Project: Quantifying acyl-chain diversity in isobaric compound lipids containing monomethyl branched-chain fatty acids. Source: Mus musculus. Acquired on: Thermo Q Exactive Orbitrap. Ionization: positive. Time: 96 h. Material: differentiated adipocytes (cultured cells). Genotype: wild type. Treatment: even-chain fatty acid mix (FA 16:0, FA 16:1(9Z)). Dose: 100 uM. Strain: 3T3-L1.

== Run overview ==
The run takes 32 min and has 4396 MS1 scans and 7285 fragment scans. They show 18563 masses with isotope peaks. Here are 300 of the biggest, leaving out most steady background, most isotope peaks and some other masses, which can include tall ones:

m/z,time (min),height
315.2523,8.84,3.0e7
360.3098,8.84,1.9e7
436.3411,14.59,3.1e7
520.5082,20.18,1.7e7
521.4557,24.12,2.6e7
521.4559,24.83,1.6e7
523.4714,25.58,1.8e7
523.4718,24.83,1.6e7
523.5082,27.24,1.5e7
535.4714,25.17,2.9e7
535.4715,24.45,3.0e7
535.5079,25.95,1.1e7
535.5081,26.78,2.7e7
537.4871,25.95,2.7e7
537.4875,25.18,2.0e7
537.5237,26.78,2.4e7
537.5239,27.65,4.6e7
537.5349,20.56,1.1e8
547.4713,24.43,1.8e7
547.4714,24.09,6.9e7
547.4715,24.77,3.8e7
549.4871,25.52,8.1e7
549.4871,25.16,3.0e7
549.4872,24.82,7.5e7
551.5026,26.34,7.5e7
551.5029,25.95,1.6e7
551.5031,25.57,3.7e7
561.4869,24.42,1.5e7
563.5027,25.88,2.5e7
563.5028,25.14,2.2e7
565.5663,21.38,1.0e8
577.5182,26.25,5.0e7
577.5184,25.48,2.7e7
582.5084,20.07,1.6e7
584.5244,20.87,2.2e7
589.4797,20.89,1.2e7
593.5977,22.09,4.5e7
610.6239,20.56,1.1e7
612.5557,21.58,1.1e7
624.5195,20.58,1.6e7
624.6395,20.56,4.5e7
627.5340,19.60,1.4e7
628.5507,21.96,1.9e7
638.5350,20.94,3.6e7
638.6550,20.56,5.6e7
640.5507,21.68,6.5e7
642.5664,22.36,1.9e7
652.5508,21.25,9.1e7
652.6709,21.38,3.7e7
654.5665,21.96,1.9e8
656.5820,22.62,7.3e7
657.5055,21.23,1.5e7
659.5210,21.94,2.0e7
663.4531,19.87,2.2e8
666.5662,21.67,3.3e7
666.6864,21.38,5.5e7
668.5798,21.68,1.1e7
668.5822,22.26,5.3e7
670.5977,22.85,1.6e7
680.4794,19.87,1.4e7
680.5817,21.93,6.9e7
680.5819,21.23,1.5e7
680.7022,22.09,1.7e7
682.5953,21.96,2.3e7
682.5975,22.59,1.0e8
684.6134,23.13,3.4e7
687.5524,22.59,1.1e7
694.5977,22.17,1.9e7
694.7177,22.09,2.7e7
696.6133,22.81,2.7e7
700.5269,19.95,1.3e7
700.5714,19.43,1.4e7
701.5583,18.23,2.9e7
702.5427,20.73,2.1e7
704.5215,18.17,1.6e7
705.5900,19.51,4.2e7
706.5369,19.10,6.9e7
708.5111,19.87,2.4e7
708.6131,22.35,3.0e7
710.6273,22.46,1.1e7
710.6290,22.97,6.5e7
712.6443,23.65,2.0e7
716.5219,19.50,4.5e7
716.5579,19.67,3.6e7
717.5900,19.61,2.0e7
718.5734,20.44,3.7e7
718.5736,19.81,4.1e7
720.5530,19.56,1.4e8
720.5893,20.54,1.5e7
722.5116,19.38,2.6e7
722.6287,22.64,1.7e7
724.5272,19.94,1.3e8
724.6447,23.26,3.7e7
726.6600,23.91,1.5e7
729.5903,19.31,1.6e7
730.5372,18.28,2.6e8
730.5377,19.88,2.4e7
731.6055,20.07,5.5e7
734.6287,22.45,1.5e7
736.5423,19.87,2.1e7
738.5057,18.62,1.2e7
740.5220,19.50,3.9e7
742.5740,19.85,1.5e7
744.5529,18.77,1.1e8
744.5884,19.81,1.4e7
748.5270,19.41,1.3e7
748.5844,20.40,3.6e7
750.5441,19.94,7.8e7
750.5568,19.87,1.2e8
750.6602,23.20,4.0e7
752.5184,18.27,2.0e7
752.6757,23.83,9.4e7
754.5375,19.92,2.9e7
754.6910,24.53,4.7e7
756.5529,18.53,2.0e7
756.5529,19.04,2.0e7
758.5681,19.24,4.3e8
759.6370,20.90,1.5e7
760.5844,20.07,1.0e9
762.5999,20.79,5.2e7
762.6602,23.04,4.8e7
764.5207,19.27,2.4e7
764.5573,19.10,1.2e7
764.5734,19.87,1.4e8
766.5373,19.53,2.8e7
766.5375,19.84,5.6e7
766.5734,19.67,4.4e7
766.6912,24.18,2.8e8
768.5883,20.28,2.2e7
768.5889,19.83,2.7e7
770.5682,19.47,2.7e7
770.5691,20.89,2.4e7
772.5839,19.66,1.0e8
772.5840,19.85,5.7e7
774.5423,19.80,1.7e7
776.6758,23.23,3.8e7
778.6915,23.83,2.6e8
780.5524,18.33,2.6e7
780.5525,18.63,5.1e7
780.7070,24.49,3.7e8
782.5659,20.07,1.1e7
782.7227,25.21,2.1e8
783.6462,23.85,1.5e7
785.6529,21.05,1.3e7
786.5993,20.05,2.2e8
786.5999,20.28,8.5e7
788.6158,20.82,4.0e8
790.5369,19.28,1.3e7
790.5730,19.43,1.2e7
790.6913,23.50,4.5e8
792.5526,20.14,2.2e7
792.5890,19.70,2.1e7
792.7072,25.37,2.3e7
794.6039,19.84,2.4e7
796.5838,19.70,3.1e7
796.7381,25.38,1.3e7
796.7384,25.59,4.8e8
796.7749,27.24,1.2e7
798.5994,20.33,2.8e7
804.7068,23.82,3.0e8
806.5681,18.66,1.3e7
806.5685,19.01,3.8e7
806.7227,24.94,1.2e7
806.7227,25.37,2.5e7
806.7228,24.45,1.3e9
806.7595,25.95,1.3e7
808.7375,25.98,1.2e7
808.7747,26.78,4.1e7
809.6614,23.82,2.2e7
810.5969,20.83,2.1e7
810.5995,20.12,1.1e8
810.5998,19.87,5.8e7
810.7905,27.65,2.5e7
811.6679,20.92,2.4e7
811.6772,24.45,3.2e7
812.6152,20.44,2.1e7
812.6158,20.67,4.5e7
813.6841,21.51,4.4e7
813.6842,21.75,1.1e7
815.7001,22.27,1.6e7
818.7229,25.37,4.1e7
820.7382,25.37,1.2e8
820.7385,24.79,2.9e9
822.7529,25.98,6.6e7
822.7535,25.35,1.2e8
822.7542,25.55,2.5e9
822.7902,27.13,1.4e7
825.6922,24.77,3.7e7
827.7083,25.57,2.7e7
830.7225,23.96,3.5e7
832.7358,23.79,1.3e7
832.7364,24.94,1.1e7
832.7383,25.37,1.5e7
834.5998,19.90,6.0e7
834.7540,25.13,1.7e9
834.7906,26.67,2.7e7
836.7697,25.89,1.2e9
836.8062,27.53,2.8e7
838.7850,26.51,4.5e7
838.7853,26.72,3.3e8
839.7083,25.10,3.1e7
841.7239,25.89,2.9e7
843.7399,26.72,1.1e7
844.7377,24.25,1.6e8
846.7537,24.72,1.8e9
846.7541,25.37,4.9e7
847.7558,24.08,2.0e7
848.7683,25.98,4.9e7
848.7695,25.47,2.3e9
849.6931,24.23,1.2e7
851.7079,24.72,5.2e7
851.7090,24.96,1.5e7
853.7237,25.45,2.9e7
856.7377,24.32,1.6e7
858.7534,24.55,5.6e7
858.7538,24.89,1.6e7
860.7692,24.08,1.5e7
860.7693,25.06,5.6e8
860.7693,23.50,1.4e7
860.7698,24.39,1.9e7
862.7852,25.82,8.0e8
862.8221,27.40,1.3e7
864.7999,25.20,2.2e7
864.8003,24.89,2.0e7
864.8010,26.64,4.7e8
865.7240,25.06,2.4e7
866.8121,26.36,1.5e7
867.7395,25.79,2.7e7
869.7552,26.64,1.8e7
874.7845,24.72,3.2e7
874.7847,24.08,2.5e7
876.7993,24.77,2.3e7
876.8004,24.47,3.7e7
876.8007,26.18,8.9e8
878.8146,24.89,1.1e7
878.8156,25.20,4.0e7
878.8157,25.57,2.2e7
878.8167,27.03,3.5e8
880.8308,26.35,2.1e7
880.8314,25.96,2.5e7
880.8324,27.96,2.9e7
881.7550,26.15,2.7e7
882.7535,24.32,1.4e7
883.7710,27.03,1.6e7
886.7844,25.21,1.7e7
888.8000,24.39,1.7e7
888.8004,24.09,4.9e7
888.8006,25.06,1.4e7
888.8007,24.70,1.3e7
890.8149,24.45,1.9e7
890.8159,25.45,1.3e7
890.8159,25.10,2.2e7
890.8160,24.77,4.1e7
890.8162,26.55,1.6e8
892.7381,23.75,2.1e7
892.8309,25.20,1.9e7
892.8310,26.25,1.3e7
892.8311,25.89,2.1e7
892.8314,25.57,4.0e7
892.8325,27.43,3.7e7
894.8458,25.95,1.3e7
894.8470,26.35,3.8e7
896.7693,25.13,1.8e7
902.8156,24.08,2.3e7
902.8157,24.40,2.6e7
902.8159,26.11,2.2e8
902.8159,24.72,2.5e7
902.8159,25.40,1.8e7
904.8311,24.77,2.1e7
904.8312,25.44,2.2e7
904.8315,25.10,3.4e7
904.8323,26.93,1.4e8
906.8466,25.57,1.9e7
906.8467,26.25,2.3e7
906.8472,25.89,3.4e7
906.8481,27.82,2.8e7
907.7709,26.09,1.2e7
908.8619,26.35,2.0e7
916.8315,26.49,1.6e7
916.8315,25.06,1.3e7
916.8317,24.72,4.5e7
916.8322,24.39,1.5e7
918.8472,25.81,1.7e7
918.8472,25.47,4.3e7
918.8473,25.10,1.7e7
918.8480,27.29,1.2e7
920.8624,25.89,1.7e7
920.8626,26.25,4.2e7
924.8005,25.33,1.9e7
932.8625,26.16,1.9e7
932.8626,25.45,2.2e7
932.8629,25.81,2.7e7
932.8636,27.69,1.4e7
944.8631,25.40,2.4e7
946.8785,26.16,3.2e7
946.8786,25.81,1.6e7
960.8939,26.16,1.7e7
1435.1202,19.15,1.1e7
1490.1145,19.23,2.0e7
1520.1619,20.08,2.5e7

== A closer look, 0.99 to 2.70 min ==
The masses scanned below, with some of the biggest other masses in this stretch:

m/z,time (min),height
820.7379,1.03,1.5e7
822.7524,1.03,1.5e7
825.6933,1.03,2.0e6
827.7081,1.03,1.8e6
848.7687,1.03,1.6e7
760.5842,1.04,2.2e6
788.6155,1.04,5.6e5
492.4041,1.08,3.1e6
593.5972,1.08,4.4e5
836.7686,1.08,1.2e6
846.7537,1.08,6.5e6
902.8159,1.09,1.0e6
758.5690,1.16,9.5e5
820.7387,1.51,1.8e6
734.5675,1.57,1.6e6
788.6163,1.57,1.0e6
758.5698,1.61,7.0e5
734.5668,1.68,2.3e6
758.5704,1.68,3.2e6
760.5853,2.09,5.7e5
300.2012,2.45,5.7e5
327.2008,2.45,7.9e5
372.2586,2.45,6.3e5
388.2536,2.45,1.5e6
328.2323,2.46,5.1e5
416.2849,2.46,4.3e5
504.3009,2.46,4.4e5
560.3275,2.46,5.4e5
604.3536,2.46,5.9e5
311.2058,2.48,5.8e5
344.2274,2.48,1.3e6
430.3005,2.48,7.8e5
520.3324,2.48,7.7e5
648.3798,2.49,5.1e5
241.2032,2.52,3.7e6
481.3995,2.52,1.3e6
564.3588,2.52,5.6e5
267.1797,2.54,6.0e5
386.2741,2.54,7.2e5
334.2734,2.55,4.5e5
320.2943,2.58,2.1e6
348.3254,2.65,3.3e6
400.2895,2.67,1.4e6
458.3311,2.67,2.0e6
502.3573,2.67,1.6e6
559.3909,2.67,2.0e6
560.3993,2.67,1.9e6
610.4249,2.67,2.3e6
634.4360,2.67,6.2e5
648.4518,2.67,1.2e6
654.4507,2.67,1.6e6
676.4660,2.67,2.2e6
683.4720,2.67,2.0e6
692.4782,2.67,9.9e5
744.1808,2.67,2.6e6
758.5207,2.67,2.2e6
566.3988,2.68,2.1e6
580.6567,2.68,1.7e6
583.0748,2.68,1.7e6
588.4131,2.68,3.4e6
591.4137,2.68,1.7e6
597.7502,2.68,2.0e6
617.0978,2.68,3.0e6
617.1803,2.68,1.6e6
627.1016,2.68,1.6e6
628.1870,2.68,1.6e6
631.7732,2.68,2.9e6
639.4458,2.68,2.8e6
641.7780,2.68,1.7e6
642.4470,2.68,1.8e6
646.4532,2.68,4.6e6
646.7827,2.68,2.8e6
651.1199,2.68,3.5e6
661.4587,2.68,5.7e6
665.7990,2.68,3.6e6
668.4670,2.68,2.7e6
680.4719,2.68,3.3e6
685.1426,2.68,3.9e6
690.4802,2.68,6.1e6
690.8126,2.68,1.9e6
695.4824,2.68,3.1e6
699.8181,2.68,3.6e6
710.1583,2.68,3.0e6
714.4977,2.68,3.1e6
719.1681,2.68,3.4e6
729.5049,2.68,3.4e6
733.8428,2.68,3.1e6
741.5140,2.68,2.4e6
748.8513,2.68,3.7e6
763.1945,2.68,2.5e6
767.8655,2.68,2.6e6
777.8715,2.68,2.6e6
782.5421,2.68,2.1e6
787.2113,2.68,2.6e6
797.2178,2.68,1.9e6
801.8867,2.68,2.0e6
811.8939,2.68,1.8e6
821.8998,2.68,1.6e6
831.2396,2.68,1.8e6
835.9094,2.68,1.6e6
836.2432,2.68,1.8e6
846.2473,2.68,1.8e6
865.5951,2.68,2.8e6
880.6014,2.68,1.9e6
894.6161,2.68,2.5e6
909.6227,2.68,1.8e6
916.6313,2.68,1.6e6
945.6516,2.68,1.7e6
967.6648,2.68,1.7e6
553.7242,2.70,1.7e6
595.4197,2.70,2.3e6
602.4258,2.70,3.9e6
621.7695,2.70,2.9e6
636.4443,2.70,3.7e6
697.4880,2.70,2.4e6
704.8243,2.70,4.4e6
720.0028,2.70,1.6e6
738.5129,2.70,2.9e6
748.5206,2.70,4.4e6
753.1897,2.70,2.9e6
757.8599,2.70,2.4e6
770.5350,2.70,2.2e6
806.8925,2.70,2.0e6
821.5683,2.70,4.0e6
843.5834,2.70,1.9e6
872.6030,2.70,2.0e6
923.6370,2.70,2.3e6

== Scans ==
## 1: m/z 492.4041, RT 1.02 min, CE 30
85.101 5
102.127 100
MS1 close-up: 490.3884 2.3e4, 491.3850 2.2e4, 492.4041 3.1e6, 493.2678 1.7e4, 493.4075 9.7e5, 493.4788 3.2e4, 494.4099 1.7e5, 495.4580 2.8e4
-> Tentative composition C30H54NO4+.
Fragment ions: m/z 85.101 C6H13+

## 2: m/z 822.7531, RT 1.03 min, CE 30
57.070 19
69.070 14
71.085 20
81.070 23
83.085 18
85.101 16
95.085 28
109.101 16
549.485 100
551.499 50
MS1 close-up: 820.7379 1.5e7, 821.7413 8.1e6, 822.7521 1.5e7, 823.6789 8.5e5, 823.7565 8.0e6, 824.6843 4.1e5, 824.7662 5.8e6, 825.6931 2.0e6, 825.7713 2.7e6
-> Level 3: TG 48:1 | C51H96O6 | [M+NH4]+. Only the total of carbons and double bonds is known.
Fragment ions: m/z 549.485 C35H65O4+ | m/z 109.101 C8H13+ | m/z 95.085 C7H11+ | m/z 85.101 C6H13+ | m/z 83.085 C6H11+ | m/z 81.070 C6H9+ | m/z 71.085 C5H11+ | m/z 69.070 C5H9+ | m/z 57.070 C4H9+

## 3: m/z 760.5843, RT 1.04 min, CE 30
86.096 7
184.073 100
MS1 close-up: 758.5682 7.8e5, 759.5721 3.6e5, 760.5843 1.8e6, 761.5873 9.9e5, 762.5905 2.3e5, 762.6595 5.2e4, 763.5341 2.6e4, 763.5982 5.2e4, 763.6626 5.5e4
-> phosphatidylcholine; PC 34:1; C42H82NO8P; [M+H]+.
Fragment ions: m/z 184.073 C5H15NO4P+ | m/z 86.096 C5H12N+

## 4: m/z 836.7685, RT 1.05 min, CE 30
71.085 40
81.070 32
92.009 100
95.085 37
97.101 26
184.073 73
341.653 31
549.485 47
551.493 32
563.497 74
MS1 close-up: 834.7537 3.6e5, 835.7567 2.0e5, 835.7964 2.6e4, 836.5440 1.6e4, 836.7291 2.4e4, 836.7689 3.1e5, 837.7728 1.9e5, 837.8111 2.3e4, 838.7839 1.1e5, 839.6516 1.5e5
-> Fragments with one fitting formula: 97.101 C7H13+, 95.085 C7H11+, 81.070 C6H9+, 71.085 C5H11+. Formula: undetermined. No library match.

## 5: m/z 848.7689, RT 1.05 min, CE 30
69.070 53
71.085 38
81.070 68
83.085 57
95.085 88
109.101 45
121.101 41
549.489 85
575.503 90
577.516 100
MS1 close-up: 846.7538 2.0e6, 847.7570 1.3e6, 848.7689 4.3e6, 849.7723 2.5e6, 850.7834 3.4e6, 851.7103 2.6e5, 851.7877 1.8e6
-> triacylglycerol; TG 50:2; C53H98O6; [M+NH4]+.
Fragment ions: m/z 577.516 C37H69O4+ | m/z 575.503 C37H67O4+ | m/z 121.101 C9H13+ | m/z 109.101 C8H13+ | m/z 95.085 C7H11+ | m/z 83.085 C6H11+ | m/z 81.070 C6H9+ | m/z 71.085 C5H11+ | m/z 69.070 C5H9+

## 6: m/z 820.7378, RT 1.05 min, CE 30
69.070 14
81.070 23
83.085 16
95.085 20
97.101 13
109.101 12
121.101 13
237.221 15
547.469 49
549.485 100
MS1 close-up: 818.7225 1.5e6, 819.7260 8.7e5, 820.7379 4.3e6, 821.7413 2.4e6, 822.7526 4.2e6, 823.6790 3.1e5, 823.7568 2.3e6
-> triacylglycerol; TG 48:2; C51H94O6; [M+NH4]+. Only the total of carbons and double bonds is known.
Fragment ions: m/z 549.485 C35H65O4+ | m/z 547.469 C35H63O4+ | m/z 237.221 C16H29O+ | m/z 121.101 C9H13+ | m/z 109.101 C8H13+ | m/z 97.101 C7H13+ | m/z 95.085 C7H11+ | m/z 83.085 C6H11+ | m/z 81.070 C6H9+ | m/z 69.070 C5H9+

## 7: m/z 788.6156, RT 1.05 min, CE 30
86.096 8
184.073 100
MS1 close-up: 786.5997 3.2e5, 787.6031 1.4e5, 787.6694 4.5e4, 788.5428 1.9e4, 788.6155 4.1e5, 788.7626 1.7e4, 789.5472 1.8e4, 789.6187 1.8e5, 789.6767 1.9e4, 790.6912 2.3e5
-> Level 3: PC 36:1 | C44H86NO8P | [M+H]+. Sum composition; the individual chains are not resolved.
Fragment ions: m/z 184.073 C5H15NO4P+ | m/z 86.096 C5H12N+

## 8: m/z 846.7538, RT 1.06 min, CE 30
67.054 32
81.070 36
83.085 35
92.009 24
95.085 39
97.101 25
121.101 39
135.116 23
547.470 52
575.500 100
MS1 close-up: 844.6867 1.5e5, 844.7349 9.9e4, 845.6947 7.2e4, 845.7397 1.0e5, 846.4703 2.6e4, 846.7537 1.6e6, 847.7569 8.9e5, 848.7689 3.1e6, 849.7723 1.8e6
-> Lipid: TG 50:3 (C53H96O6, [M+NH4]+).
Fragment ions: m/z 547.470 C35H63O4+ | m/z 135.116 C10H15+ | m/z 121.101 C9H13+ | m/z 97.101 C7H13+ | m/z 95.085 C7H11+ | m/z 83.085 C6H11+ | m/z 81.070 C6H9+ | m/z 67.054 C5H7+

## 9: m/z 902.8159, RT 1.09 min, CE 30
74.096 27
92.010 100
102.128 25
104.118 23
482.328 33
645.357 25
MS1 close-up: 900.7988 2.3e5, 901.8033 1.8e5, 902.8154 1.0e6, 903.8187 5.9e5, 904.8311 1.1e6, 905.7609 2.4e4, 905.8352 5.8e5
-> Composition C57H108NO6+; not identified further. Class: Glycerolipids.

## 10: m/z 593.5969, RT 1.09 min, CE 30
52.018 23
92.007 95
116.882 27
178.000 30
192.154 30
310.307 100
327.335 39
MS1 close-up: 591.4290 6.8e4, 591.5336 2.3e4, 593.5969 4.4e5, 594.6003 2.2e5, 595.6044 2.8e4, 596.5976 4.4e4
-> Tentative composition C38H77N2O2+. Much of the strong signal is not assigned to this ion.

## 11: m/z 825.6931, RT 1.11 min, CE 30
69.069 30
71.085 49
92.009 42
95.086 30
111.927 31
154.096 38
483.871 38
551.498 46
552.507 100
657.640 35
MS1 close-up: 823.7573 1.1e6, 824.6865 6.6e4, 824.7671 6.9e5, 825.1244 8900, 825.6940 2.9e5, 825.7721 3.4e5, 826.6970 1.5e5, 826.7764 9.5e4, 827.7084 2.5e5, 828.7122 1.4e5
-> Composition C51H94NaO6+; not identified further. Another ion of the same compound would help confirm this. The spectrum may be mixed.

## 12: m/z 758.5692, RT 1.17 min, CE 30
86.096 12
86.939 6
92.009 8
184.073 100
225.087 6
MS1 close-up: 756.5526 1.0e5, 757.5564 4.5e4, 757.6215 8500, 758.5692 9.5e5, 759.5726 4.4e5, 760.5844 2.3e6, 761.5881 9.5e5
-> Level 3: PC 34:2 | C42H80NO8P | [M+H]+. Only the total of carbons and double bonds is known.
Fragment ions: m/z 184.073 C5H15NO4P+ | m/z 86.096 C5H12N+

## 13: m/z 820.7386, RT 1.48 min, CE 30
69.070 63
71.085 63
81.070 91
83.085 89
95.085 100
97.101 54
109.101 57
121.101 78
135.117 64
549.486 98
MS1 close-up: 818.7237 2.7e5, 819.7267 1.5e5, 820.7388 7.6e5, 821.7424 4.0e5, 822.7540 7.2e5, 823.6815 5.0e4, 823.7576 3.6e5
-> [M+NH4]+ of TG 48:2, C51H94O6 (rule-based lipid annotation).
Fragment ions: m/z 549.486 C35H65O4+ | m/z 135.117 C10H15+ | m/z 121.101 C9H13+ | m/z 109.101 C8H13+ | m/z 97.101 C7H13+ | m/z 95.085 C7H11+ | m/z 83.085 C6H11+ | m/z 81.070 C6H9+ | m/z 71.085 C5H11+ | m/z 69.070 C5H9+

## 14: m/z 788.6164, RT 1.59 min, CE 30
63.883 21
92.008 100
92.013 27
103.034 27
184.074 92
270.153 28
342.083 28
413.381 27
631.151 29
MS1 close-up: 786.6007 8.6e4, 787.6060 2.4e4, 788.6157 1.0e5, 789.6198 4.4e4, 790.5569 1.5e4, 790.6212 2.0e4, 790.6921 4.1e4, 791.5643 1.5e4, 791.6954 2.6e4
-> [M+H]+ of PC 36:1, C44H86NO8P (rule-based lipid annotation). Sum composition; the individual chains are not resolved.

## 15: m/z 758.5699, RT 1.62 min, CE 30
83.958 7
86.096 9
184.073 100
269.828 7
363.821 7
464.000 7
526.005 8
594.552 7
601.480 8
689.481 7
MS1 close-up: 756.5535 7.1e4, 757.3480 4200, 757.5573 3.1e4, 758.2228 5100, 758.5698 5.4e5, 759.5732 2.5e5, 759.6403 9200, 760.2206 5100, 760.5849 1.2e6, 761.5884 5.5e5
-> Lipid: PC 34:2 (C42H80NO8P, [M+H]+). Sum composition; the individual chains are not resolved.
Fragment ions: m/z 184.073 C5H15NO4P+ | m/z 86.096 C5H12N+

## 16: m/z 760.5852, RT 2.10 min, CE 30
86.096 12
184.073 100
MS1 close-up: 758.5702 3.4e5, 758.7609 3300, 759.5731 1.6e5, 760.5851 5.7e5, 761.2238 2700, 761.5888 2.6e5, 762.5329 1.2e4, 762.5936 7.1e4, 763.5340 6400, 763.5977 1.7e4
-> Fragments are those of a phosphatidylcholine. Mass fits PC 34:1, C42H82NO8P, as [M+H]+. Only the total of carbons and double bonds is known.
Fragment ions: m/z 184.073 C5H15NO4P+ | m/z 86.096 C5H12N+

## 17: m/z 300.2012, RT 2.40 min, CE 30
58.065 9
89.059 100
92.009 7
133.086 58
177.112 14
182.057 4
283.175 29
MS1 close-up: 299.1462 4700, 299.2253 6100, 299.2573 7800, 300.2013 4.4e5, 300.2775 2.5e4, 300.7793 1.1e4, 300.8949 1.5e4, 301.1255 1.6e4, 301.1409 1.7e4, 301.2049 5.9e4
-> [M+NH4]+ of C12H26O7: Hexaethylene glycol, OCCOCCOCCOCCOCCOCCO. Class: Organooxygen compounds.
Chance of each structure for C12H26O7 [M+NH4]+: Hexaethylene glycol, OCCOCCOCCOCCOCCOCCO (93%) | something else (7%)
Fragment ions: m/z 283.175 C12H27O7+ (loss of NH3) | m/z 133.086 C6H13O3+ | m/z 89.059 C4H9O2+

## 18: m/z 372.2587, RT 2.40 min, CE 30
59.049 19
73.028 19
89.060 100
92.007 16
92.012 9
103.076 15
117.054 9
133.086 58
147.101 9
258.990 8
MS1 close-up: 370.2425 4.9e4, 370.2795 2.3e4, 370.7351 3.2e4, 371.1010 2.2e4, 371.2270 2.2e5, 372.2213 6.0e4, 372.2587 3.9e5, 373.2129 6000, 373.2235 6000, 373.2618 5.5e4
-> Likely formula C16H34O8 ([M+NH4]+, ion C16H38NO8+). Class: Organooxygen compounds.
Chance of each structure for C16H34O8 [M+NH4]+: COCCOCCOCCOCCOCCOCCOCCOC (8%) | CC(O)COC(C)COCCOCCOCCOCCOCCO (in silico) (6%) | OCCCOCCOCCOCCOCCOCCOCCCO (4%) | something else (82%)
Fragment ions: m/z 147.101 C7H15O3+ | m/z 133.086 C6H13O3+ | m/z 117.054 C5H9O3+ | m/z 103.076 C5H11O2+ | m/z 89.060 C4H9O2+ | m/z 73.028 C3H5O2+ | m/z 59.049 C3H7O+

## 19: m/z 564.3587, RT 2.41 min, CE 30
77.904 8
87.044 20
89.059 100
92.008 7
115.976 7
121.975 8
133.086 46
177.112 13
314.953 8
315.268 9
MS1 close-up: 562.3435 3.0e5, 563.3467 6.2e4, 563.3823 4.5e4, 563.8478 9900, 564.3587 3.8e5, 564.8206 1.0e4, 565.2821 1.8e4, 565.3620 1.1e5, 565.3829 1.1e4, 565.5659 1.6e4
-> [M+NH4]+ of C24H50O13: dodecaethylene glycol, OCCOCCOCCOCCOCCOCCOCCOCCOCCOCCOCCOCCO. Class: Organooxygen compounds.
Chance of each structure for C24H50O13 [M+NH4]+: dodecaethylene glycol, OCCOCCOCCOCCOCCOCCOCCOCCOCCOCCOCCOCCO (94%) | something else (6%)
Fragment ions: m/z 177.112 C8H17O4+ | m/z 133.086 C6H13O3+ | m/z 89.059 C4H9O2+ | m/z 87.044 C4H7O2+

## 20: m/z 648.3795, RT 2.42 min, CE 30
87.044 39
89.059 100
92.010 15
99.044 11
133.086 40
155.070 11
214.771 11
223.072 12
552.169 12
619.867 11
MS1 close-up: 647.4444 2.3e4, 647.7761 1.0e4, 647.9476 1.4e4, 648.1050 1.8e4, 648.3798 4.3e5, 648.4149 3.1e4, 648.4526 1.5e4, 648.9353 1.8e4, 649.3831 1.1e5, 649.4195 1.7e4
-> Likely formula C28H54O15 ([M+NH4]+, ion C28H58NO15+).
Chance of each structure for C28H54O15 [M+NH4]+: O=C(O)CCCCC(=O)OCCOCCOCCOCCOCCOCCOCCOCCOCCOCCOCCO (19%) | OCCOCCOCCOCCOCCOCCOC1COC2C(OCCOCCOCCOCCOCCO)COC12 (in silico) (5%) | something else (76%)
Fragment ions: m/z 155.070 C8H11O3+ | m/z 133.086 C6H13O3+ | m/z 99.044 C5H7O2+ | m/z 89.059 C4H9O2+ | m/z 87.044 C4H7O2+

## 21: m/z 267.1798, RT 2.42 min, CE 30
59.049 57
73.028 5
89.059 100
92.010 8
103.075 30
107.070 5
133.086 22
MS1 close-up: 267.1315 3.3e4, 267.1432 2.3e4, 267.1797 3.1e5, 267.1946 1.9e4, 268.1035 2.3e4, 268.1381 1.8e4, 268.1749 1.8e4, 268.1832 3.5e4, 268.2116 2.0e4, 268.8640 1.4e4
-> Likely formula C12H26O6 ([M+H]+, ion C12H27O6+). Class: Organooxygen compounds.
Chance of each structure for C12H26O6 [M+H]+: CC(O)COCCOCCOCCOCC(C)O (8%) | CC(CO)OCCOCCOCCOC(C)CO (5%) | OCCCOCCOCCOCCOCCCO (5%) | CC(CO)OCC(C)OCCOCCOCCO (in silico) (4%) | CC(O)COC(C)COCCOCCOCCO (in silico) (3%) | something else (75%)
Fragment ions: m/z 133.086 C6H13O3+ | m/z 107.070 C4H11O3+ | m/z 103.075 C5H11O2+ | m/z 89.059 C4H9O2+ | m/z 73.028 C3H5O2+ | m/z 59.049 C3H7O+

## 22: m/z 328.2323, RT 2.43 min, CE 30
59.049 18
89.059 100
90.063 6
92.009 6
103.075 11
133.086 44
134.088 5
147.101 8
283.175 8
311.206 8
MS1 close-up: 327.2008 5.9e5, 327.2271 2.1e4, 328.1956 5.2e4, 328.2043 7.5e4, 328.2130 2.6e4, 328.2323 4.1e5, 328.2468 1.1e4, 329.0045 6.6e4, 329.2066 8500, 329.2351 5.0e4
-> Tentatively COCCOCCOCCOCCOCCOCCOC (C14H30O7, [M+NH4]+). Class: Organooxygen compounds.
Chance of each structure for C14H30O7 [M+NH4]+: COCCOCCOCCOCCOCCOCCOC (59%) | something else (41%)
Fragment ions: m/z 311.206 C14H31O7+ (loss of NH3) | m/z 283.175 C12H27O7+ (loss of C2H7N) | m/z 147.101 C7H15O3+ | m/z 133.086 C6H13O3+ | m/z 103.075 C5H11O2+ | m/z 89.059 C4H9O2+ | m/z 59.049 C3H7O+

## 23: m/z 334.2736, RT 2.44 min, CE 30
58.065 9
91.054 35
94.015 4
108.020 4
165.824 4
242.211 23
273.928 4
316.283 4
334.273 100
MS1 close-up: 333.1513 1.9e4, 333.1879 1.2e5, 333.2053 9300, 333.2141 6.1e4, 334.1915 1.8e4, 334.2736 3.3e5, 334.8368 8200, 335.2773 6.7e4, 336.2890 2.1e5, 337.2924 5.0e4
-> Likely formula C21H36NO2 ([M]+, ion C21H36NO2+). Class: Benzene and substituted derivatives.
Chance of each structure for C21H36NO2 [M]+: C[N+](C)(CCCCCCCCCCCC(=O)O)Cc1ccccc1 (in silico) (20%) | something else (80%)
Fragment ions: m/z 334.273 precursor | m/z 242.211 C14H28NO2+ (loss of C7H8) | m/z 108.020 C6H4O2+• | m/z 91.054 C7H7+ | m/z 58.065 C3H8N+

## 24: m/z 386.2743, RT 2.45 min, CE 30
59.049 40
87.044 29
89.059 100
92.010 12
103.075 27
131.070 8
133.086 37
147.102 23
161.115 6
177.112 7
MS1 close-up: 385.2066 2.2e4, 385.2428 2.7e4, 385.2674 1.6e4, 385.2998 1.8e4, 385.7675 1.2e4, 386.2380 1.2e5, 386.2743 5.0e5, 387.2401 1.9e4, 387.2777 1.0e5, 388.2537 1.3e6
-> Likely formula C17H36O8 ([M+NH4]+, ion C17H40NO8+). Class: Organooxygen compounds.
Fragment ions: m/z 177.112 C8H17O4+ | m/z 147.102 C7H15O3+ | m/z 133.086 C6H13O3+ | m/z 131.070 C6H11O3+ | m/z 103.075 C5H11O2+ | m/z 89.059 C4H9O2+ | m/z 87.044 C4H7O2+ | m/z 59.049 C3H7O+

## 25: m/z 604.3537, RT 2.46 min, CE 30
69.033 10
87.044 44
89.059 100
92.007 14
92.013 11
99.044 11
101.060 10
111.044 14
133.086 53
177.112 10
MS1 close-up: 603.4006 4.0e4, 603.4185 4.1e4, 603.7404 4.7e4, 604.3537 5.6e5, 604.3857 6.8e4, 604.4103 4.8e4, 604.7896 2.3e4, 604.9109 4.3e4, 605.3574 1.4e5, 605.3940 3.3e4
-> Likely formula C26H50O14 ([M+NH4]+, ion C26H54NO14+).
Chance of each structure for C26H50O14 [M+NH4]+: OCCOCCOCCOCCOCCOC1COC2C(OCCOCCOCCOCCOCCO)COC12 (in silico) (11%) | OCCOCCOCCOCCOCCOCCOC1COC2C(OCCOCCOCCOCCO)COC12 (in silico) (4%) | something else (85%)
Fragment ions: m/z 177.112 C8H17O4+ | m/z 133.086 C6H13O3+ | m/z 111.044 C6H7O2+ | m/z 101.060 C5H9O2+ | m/z 99.044 C5H7O2+ | m/z 89.059 C4H9O2+ | m/z 87.044 C4H7O2+ | m/z 69.033 C4H5O+

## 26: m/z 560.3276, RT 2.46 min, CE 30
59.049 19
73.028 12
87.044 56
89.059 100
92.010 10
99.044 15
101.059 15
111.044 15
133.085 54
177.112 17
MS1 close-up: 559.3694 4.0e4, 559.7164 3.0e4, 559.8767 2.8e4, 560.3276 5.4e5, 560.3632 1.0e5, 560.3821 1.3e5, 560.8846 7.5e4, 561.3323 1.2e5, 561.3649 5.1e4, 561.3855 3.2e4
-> Likely formula C24H46O13 ([M+NH4]+, ion C24H50NO13+).
Fragment ions: m/z 177.112 C8H17O4+ | m/z 133.085 C6H13O3+ | m/z 111.044 C6H7O2+ | m/z 101.059 C5H9O2+ | m/z 99.044 C5H7O2+ | m/z 89.059 C4H9O2+ | m/z 87.044 C4H7O2+ | m/z 73.028 C3H5O2+ | m/z 59.049 C3H7O+

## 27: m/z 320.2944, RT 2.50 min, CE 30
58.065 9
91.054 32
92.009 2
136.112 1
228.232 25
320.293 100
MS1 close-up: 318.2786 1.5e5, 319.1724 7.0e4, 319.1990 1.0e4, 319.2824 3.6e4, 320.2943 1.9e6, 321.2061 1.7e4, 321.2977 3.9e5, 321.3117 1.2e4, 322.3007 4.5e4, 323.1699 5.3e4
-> Likely formula C21H38NO ([M]+, ion C21H38NO+). Class: Benzene and substituted derivatives.
Chance of each structure for C21H38NO [M]+: benzyl-(12-hydroxydodecyl)-dimethylazanium, C[N+](C)(CCCCCCCCCCCCO)Cc1ccccc1 (48%) | benzyl-(2-hydroxydodecyl)-dimethylazanium, CCCCCCCCCCC(O)C[N+](C)(C)Cc1ccccc1 (12%) | benzyl-(11-hydroxydodecyl)-dimethylazanium, CC(O)CCCCCCCCCC[N+](C)(C)Cc1ccccc1 (10%) | something else (30%)
Fragment ions: m/z 320.293 precursor | m/z 228.232 C14H30NO+ (loss of C7H8) | m/z 136.112 C9H14N+ | m/z 91.054 C7H7+ | m/z 58.065 C3H8N+

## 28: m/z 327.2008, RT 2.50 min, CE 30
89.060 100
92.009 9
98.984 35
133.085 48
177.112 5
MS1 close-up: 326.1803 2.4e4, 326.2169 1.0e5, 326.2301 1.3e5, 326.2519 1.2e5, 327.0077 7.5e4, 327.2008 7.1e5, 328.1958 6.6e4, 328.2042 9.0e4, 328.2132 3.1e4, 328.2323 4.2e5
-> [M+H]+ of C14H30O8: heptaethylene glycol, OCCOCCOCCOCCOCCOCCOCCO. Class: Organooxygen compounds.
Chance of each structure for C14H30O8 [M+H]+: heptaethylene glycol, OCCOCCOCCOCCOCCOCCOCCO (95%) | something else (5%)
Fragment ions: m/z 177.112 C8H17O4+ | m/z 133.085 C6H13O3+ | m/z 89.060 C4H9O2+

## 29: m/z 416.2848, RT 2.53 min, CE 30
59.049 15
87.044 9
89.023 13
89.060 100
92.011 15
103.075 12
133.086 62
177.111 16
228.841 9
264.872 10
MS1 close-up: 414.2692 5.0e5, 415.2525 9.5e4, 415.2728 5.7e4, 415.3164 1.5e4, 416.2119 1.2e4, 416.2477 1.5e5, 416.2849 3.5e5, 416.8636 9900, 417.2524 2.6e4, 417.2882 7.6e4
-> Likely formula C18H38O9 ([M+NH4]+, ion C18H42NO9+). Class: Organooxygen compounds.
Chance of each structure for C18H38O9 [M+NH4]+: CC(O)COC(C)COCCOCCOCCOCCOCCOCCO (in silico) (13%) | COCCOCCOCCOCCOCCOCCOCCOCCCO (5%) | COCCOCCOCCOCCOCCOCCOCCOCCOC (5%) | CC(CO)OCC(C)OCCOCCOCCOCCOCCOCCO (in silico) (3%) | something else (74%)
Fragment ions: m/z 177.111 C8H17O4+ | m/z 133.086 C6H13O3+ | m/z 103.075 C5H11O2+ | m/z 89.060 C4H9O2+ | m/z 89.023 C3H5O3+ | m/z 87.044 C4H7O2+ | m/z 59.049 C3H7O+

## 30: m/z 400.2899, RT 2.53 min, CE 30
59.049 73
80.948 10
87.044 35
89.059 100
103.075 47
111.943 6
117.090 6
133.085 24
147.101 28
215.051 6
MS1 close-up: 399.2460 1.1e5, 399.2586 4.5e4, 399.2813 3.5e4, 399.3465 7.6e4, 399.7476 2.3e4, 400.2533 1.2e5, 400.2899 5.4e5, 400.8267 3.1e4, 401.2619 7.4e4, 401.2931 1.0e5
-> Likely formula C18H38O8 ([M+NH4]+, ion C18H42NO8+). Class: Organooxygen compounds.
Fragment ions: m/z 147.101 C7H15O3+ | m/z 133.085 C6H13O3+ | m/z 117.090 C6H13O2+ | m/z 103.075 C5H11O2+ | m/z 89.059 C4H9O2+ | m/z 87.044 C4H7O2+ | m/z 59.049 C3H7O+

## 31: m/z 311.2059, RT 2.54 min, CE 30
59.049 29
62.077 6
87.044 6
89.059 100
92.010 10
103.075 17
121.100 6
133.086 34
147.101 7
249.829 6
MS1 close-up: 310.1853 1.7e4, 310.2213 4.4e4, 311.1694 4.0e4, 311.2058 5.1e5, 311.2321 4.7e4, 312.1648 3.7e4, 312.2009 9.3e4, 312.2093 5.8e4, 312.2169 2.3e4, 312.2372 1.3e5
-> Comes out with scan 22, and together they fit one molecule, C14H30O7, as [M+NH4]+ there and [M+H]+ here. That would make the ion C14H31O7+.
Chance of each structure for C14H30O7 [M+H]+: CC(O)COC(C)COCCOCCOCCOCCO (in silico) (8%) | CC(CO)OCC(C)OCCOCCOCCOCCO (in silico) (7%) | CC(O)COCCOCCOCCOCCOCC(C)O (in silico) (3%) | something else (82%)
Fragment ions: m/z 147.101 C7H15O3+ | m/z 133.086 C6H13O3+ | m/z 121.100 C9H13+ | m/z 103.075 C5H11O2+ | m/z 89.059 C4H9O2+ | m/z 87.044 C4H7O2+ | m/z 59.049 C3H7O+

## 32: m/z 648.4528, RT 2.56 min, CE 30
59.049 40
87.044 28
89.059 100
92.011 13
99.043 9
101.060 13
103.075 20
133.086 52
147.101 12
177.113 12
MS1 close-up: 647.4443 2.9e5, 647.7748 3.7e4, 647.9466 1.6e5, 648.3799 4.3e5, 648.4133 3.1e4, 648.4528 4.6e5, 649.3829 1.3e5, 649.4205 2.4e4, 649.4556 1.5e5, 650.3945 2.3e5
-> Likely formula C30H62O13 ([M+NH4]+, ion C30H66NO13+). The spectrum may be mixed.
Fragment ions: m/z 147.101 C7H15O3+ | m/z 133.086 C6H13O3+ | m/z 103.075 C5H11O2+ | m/z 101.060 C5H9O2+ | m/z 99.043 C5H7O2+ | m/z 89.059 C4H9O2+ | m/z 87.044 C4H7O2+ | m/z 59.049 C3H7O+

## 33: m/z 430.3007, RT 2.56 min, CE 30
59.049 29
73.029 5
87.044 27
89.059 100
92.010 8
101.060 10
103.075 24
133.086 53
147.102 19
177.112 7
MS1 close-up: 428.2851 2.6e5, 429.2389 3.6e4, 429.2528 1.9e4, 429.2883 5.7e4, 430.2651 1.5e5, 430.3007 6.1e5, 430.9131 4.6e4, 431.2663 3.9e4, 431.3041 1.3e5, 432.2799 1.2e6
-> Likely formula C19H40O9 ([M+NH4]+, ion C19H44NO9+).
Fragment ions: m/z 177.112 C8H17O4+ | m/z 147.102 C7H15O3+ | m/z 133.086 C6H13O3+ | m/z 103.075 C5H11O2+ | m/z 101.060 C5H9O2+ | m/z 89.059 C4H9O2+ | m/z 87.044 C4H7O2+ | m/z 73.029 C3H5O2+ | m/z 59.049 C3H7O+

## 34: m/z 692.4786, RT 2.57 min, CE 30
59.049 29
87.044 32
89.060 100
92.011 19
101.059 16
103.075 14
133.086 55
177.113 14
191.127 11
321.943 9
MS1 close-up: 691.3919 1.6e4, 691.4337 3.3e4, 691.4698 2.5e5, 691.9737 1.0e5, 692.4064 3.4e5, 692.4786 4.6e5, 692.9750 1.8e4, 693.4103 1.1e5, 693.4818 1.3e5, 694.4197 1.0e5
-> Tentative composition C32H70NO14+. Class: Organooxygen compounds. The spectrum may be mixed.
Chance of each structure for C32H66O14 [M+NH4]+: CC(CO)OCC(C)OCC(C)OCC(C)OCC(C)OCC(C)OCCOCCOCCOCCOCCOCCOCCO (in silico) (10%) | something else (90%)
Fragment ions: m/z 191.127 C9H19O4+ | m/z 133.086 C6H13O3+ | m/z 103.075 C5H11O2+ | m/z 101.059 C5H9O2+ | m/z 89.060 C4H9O2+ | m/z 87.044 C4H7O2+ | m/z 59.049 C3H7O+

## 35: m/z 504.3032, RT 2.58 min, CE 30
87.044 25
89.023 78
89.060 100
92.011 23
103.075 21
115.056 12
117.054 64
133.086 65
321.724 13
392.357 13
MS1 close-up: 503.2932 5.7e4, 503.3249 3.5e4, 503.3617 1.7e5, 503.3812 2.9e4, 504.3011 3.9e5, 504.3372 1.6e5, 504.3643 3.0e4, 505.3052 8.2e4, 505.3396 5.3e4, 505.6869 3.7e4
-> Likely formula C21H42O12 ([M+NH4]+, ion C21H46NO12+).
Chance of each structure for C21H42O12 [M+NH4]+: CCOC(=O)OCCOCCOCCOCCOCCOCCOCCOCCOCCO (in silico) (22%) | something else (78%)
Fragment ions: m/z 133.086 C6H13O3+ | m/z 117.054 C5H9O3+ | m/z 103.075 C5H11O2+ | m/z 89.060 C4H9O2+ | m/z 89.023 C3H5O3+ | m/z 87.044 C4H7O2+

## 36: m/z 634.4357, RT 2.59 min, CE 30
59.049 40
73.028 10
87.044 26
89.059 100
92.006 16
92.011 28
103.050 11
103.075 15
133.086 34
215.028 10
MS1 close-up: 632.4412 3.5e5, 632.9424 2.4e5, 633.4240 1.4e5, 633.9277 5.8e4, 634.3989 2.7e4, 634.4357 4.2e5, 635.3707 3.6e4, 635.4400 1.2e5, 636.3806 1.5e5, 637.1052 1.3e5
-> Fragments with one fitting formula: 133.086 C6H13O3+, 103.075 C5H11O2+, 103.050 C3H7N2O2+, 89.059 C4H9O2+, 87.044 C4H7O2+, 73.028 C3H5O2+, 59.049 C3H7O+. Formula: undetermined. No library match.

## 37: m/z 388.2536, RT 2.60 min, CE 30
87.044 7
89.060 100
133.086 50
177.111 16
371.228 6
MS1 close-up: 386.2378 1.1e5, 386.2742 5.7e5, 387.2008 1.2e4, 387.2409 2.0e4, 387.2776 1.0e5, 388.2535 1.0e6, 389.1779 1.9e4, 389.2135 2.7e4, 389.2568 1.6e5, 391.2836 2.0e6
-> [M+NH4]+ of C16H34O9: Octaethylene glycol, OCCOCCOCCOCCOCCOCCOCCOCCO.
Chance of each structure for C16H34O9 [M+NH4]+: Octaethylene glycol, OCCOCCOCCOCCOCCOCCOCCOCCO (91%) | something else (9%)
Fragment ions: m/z 177.111 C8H17O4+ | m/z 133.086 C6H13O3+ | m/z 89.060 C4H9O2+ | m/z 87.044 C4H7O2+

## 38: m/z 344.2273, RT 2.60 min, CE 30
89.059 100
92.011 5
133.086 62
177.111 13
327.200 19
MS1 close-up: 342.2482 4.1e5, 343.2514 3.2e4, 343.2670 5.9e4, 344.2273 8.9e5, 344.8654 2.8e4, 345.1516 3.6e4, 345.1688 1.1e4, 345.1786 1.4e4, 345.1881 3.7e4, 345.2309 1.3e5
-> Comes out with scan 28, and together they fit one molecule, C14H30O8, as [M+H]+ there and [M+NH4]+ here. [M+NH4]+ of C14H30O8: heptaethylene glycol, OCCOCCOCCOCCOCCOCCOCCO.
Chance of each structure for C14H30O8 [M+NH4]+: heptaethylene glycol, OCCOCCOCCOCCOCCOCCOCCO (96%) | something else (4%)
Fragment ions: m/z 327.200 C14H31O8+ (loss of NH3) | m/z 177.111 C8H17O4+ | m/z 133.086 C6H13O3+ | m/z 89.059 C4H9O2+

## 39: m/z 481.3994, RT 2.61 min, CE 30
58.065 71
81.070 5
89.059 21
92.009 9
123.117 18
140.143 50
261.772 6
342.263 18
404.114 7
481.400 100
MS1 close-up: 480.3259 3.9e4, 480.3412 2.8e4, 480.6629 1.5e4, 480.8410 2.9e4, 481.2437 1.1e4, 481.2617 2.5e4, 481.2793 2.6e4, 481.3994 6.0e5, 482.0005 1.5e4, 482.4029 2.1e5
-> [M+H]+ of C28H52N2O4. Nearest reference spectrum Bis(2,2,6,6-tetramethyl-4-piperidyl)sebacate, CC1(C)CC(OC(=O)CCCCCCCCC(=O)OC2CC(C)(C)NC(C)(C)C2)CC(C)(C)N1; the fit is partial, so an isomer is as likely.
Fragment ions: m/z 481.400 precursor | m/z 342.263 C19H36NO4+ | m/z 140.143 C9H18N+ | m/z 123.117 C9H15+ | m/z 81.070 C6H9+ | m/z 58.065 C3H8N+

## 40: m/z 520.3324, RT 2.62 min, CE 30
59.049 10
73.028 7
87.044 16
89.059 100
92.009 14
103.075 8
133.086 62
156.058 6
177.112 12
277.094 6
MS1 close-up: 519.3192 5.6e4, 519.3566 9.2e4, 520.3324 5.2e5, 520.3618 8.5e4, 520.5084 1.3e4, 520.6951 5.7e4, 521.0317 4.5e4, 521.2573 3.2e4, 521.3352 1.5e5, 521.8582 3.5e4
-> [M+NH4]+ of C22H46O12: undecaethylene glycol, OCCOCCOCCOCCOCCOCCOCCOCCOCCOCCOCCO. Class: Organooxygen compounds.
Chance of each structure for C22H46O12 [M+NH4]+: undecaethylene glycol, OCCOCCOCCOCCOCCOCCOCCOCCOCCOCCOCCO (93%) | something else (7%)
Fragment ions: m/z 177.112 C8H17O4+ | m/z 133.086 C6H13O3+ | m/z 103.075 C5H11O2+ | m/z 89.059 C4H9O2+ | m/z 87.044 C4H7O2+ | m/z 73.028 C3H5O2+ | m/z 59.049 C3H7O+

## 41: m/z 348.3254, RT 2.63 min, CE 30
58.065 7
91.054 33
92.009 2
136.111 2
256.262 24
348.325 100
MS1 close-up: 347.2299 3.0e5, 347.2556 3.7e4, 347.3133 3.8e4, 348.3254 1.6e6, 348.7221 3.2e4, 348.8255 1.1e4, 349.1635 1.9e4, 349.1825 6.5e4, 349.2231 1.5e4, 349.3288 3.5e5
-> Composition C23H42NO+; not identified further. Class: Benzene and substituted derivatives.
Fragment ions: m/z 348.325 precursor | m/z 256.262 C16H34NO+ (loss of C7H8) | m/z 136.111 C9H14N+ | m/z 91.054 C7H7+ | m/z 58.065 C3H8N+

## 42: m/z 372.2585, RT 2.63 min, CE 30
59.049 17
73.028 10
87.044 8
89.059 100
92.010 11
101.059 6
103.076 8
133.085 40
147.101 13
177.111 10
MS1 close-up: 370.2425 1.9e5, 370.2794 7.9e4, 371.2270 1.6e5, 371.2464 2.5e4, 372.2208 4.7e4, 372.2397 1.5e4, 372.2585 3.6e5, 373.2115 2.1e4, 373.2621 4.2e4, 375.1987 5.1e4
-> Likely formula C16H34O8 ([M+NH4]+, ion C16H38NO8+). Class: Organooxygen compounds.
Chance of each structure for C16H34O8 [M+NH4]+: COCCOCCOCCOCCOCCOCCOCCOC (8%) | CC(O)COC(C)COCCOCCOCCOCCOCCO (in silico) (6%) | OCCCOCCOCCOCCOCCOCCOCCCO (4%) | something else (82%)
Fragment ions: m/z 177.111 C8H17O4+ | m/z 147.101 C7H15O3+ | m/z 133.085 C6H13O3+ | m/z 103.076 C5H11O2+ | m/z 101.059 C5H9O2+ | m/z 89.059 C4H9O2+ | m/z 87.044 C4H7O2+ | m/z 73.028 C3H5O2+ | m/z 59.049 C3H7O+

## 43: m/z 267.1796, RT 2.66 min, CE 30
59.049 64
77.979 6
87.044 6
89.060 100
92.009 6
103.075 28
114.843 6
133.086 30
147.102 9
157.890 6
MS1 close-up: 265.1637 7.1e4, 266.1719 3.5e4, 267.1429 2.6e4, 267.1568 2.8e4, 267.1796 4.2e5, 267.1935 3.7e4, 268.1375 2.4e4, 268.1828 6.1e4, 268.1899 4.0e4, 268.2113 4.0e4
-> Likely formula C12H26O6 ([M+H]+, ion C12H27O6+). Class: Organooxygen compounds.
Chance of each structure for C12H26O6 [M+H]+: CC(O)COCCOCCOCCOCC(C)O (8%) | CC(CO)OCCOCCOCCOC(C)CO (5%) | OCCCOCCOCCOCCOCCCO (5%) | CC(CO)OCC(C)OCCOCCOCCO (in silico) (4%) | CC(O)COC(C)COCCOCCOCCO (in silico) (3%) | something else (75%)
Fragment ions: m/z 147.102 C7H15O3+ | m/z 133.086 C6H13O3+ | m/z 103.075 C5H11O2+ | m/z 89.060 C4H9O2+ | m/z 87.044 C4H7O2+ | m/z 59.049 C3H7O+

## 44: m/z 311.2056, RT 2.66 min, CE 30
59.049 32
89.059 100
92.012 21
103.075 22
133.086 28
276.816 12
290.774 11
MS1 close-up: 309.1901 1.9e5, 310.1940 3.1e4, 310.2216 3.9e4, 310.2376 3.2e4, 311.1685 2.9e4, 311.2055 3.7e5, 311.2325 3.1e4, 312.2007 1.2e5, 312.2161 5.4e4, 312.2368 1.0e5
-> This mass peaks at the same time as that of scan 22, and together they fit one molecule, C14H30O7, as [M+NH4]+ there and [M+H]+ here. So this ion is probably C14H31O7+.
Chance of each structure for C14H30O7 [M+H]+: CC(O)COC(C)COCCOCCOCCOCCO (in silico) (8%) | CC(CO)OCC(C)OCCOCCOCCOCCO (in silico) (7%) | CC(O)COCCOCCOCCOCCOCC(C)O (in silico) (3%) | something else (82%)
Fragment ions: m/z 133.086 C6H13O3+ | m/z 103.075 C5H11O2+ | m/z 89.059 C4H9O2+ | m/z 59.049 C3H7O+

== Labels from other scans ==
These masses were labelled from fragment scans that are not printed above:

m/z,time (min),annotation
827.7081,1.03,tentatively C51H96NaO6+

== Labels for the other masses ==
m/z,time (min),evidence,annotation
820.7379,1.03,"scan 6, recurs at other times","TG 48:2, C51H94O6 [M+NH4]+ (perhaps background, or a peak's tail)"
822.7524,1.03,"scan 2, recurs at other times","TG 48:1, C51H96O6 [M+NH4]+ (perhaps background, or a peak's tail)"
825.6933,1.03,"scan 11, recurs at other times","probably C51H94NaO6+ (the spectrum may be mixed) (perhaps background, or a peak's tail)"
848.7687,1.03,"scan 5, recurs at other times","TG 50:2, C53H98O6 [M+NH4]+ (perhaps background, or a peak's tail)"
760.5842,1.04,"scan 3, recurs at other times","PC 34:1, C42H82NO8P [M+H]+ (perhaps background, or a peak's tail)"
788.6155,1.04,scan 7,"PC 36:1, C44H86NO8P [M+H]+"
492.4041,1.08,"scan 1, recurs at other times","tentatively C30H54NO4+ (perhaps background, or a peak's tail)"
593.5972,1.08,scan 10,tentatively C38H77N2O2+ (the spectrum may be mixed)
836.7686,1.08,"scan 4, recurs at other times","unlabelled (perhaps background, or a peak's tail)"
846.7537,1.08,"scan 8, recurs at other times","TG 50:3, C53H96O6 [M+NH4]+ (perhaps background, or a peak's tail)"
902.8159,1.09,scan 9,C57H108NO6+
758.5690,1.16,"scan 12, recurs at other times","PC 34:2, C42H80NO8P [M+H]+ (perhaps background, or a peak's tail)"
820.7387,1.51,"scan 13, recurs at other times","TG 48:2, C51H94O6 [M+NH4]+ (perhaps background, or a peak's tail)"
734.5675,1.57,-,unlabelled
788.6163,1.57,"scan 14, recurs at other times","PC 36:1, C44H86NO8P [M+H]+ (perhaps background, or a peak's tail)"
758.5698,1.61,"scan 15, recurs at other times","PC 34:2, C42H80NO8P [M+H]+ (perhaps background, or a peak's tail)"
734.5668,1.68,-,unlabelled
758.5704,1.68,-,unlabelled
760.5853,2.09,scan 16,"PC 34:1, C42H82NO8P [M+H]+"
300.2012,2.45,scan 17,"Hexaethylene glycol, C12H26O7 [M+NH4]+, usually a lab contaminant"
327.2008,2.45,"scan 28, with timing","probably [M+H]+ of the molecule that gives 344.2274 (heptaethylene glycol), usually a lab contaminant"
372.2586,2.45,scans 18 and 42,probably C16H34O8 [M+NH4]+
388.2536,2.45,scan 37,"Octaethylene glycol, C16H34O9 [M+NH4]+, usually a lab contaminant"
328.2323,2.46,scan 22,"tentatively COCCOCCOCCOCCOCCOCCOC, C14H30O7 [M+NH4]+, usually a lab contaminant"
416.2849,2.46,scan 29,probably C18H38O9 [M+NH4]+
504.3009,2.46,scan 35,probably C21H42O12 [M+NH4]+
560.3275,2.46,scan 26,probably C24H46O13 [M+NH4]+
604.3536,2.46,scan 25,probably C26H50O14 [M+NH4]+
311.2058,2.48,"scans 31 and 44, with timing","probably [M+H]+ of the molecule that gives 328.2323 (tentatively COCCOCCOCCOCCOCCOCCOC), usually a lab contaminant"
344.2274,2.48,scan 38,"heptaethylene glycol, C14H30O8 [M+NH4]+, usually a lab contaminant"
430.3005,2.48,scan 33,probably C19H40O9 [M+NH4]+
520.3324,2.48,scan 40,"undecaethylene glycol, C22H46O12 [M+NH4]+, usually a lab contaminant"
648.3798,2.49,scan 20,probably C28H54O15 [M+NH4]+
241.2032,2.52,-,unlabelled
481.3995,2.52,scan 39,"tentatively Bis(2,2,6,6-tetramethyl-4-piperidyl)sebacate or an isomer, C28H52N2O4 [M+H]+, usually a lab contaminant"
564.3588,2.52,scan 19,"dodecaethylene glycol, C24H50O13 [M+NH4]+, usually a lab contaminant"
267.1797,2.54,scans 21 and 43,probably C12H26O6 [M+H]+
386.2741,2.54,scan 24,probably C17H36O8 [M+NH4]+
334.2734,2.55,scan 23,probably C21H36NO2 [M]+
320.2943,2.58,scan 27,probably C21H38NO [M]+
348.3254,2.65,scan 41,C23H42NO+
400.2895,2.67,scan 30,probably C18H38O8 [M+NH4]+
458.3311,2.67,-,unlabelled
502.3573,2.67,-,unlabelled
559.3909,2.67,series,"probably an ethoxylated polymer, in a series 44.026 Da apart in neutral mass"
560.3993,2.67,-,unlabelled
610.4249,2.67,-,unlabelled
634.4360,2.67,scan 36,unlabelled
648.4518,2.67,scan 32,probably C30H62O13 [M+NH4]+ (the spectrum may be mixed)
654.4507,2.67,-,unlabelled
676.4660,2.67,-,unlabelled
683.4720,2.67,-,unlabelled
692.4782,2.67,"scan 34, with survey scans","probably an isotope peak of 690.4802, and not the ion that its scan alone suggests"
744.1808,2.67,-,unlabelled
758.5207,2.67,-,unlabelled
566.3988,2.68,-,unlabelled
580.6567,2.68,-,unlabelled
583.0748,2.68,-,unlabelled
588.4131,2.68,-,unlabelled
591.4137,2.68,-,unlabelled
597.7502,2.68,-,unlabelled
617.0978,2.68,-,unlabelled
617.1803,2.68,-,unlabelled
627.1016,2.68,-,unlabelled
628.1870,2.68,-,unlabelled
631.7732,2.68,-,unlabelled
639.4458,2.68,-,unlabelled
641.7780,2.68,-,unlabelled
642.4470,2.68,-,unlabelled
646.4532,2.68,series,"probably an ethoxylated polymer, in a series 44.026 Da apart in neutral mass"
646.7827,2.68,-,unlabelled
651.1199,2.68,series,"probably an ethoxylated polymer, in a series 44.026 Da apart in neutral mass"
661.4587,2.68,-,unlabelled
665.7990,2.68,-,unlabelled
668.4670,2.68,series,"probably an ethoxylated polymer, in a series 44.026 Da apart in neutral mass"
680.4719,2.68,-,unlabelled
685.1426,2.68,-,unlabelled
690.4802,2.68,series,"probably an ethoxylated polymer, in a series 44.026 Da apart in neutral mass"
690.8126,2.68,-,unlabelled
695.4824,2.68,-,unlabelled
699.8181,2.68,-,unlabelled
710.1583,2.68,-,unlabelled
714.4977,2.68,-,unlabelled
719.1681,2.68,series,"probably an ethoxylated polymer, in a series 44.026 Da apart in neutral mass"
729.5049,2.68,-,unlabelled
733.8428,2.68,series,"probably an ethoxylated polymer, in a series 44.026 Da apart in neutral mass"
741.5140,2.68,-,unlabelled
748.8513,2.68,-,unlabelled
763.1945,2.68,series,"probably an ethoxylated polymer, in a series 44.026 Da apart in neutral mass"
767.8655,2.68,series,"probably an ethoxylated polymer, in a series 44.026 Da apart in neutral mass"
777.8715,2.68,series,"probably an ethoxylated polymer, in a series 44.026 Da apart in neutral mass"
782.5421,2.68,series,"probably an ethoxylated polymer, in a series 44.026 Da apart in neutral mass"
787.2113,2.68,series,"probably an ethoxylated polymer, in a series 44.026 Da apart in neutral mass"
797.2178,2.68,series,"probably an ethoxylated polymer, in a series 44.026 Da apart in neutral mass"
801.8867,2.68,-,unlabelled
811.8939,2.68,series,"probably an ethoxylated polymer, in a series 44.026 Da apart in neutral mass"
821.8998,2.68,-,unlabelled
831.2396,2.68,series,"probably an ethoxylated polymer, in a series 44.026 Da apart in neutral mass"
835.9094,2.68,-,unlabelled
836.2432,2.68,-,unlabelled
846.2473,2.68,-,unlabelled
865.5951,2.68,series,"probably an ethoxylated polymer, in a series 44.026 Da apart in neutral mass"
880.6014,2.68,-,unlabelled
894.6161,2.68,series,"probably an ethoxylated polymer, in a series 44.026 Da apart in neutral mass"
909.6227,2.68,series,"probably an ethoxylated polymer, in a series 44.026 Da apart in neutral mass"
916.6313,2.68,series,"probably an ethoxylated polymer, in a series 44.026 Da apart in neutral mass"
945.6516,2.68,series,"probably an ethoxylated polymer, in a series 44.026 Da apart in neutral mass"
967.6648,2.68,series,"probably an ethoxylated polymer, in a series 44.026 Da apart in neutral mass"
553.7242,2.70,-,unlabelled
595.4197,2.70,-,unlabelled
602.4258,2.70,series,"probably an ethoxylated polymer, in a series 44.026 Da apart in neutral mass"
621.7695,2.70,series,"probably an ethoxylated polymer, in a series 44.026 Da apart in neutral mass"
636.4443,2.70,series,"probably an ethoxylated polymer, in a series 44.026 Da apart in neutral mass"
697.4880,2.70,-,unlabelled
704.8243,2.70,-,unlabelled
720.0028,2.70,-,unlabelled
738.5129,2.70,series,"probably an ethoxylated polymer, in a series 44.026 Da apart in neutral mass"
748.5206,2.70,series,"probably an ethoxylated polymer, in a series 44.026 Da apart in neutral mass"
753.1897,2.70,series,"probably an ethoxylated polymer, in a series 44.026 Da apart in neutral mass"
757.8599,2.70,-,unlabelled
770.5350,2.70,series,"probably an ethoxylated polymer, in a series 44.026 Da apart in neutral mass"
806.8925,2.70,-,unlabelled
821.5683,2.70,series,"probably an ethoxylated polymer, in a series 44.026 Da apart in neutral mass"
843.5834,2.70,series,"probably an ethoxylated polymer, in a series 44.026 Da apart in neutral mass"
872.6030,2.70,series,"probably an ethoxylated polymer, in a series 44.026 Da apart in neutral mass"
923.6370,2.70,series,"probably an ethoxylated polymer, in a series 44.026 Da apart in neutral mass"

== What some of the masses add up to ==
- At 2.46 min, 2 masses probably come from one molecule, tentatively COCCOCCOCCOCCOCCOCCOC (C14H30O7), usually a lab contaminant: 328.2323 [M+NH4]+ and 311.2058 [M+H]+.
- At 2.48 min, 2 masses probably come from one molecule, heptaethylene glycol (C14H30O8), usually a lab contaminant: 344.2274 [M+NH4]+ and 327.2008 [M+H]+.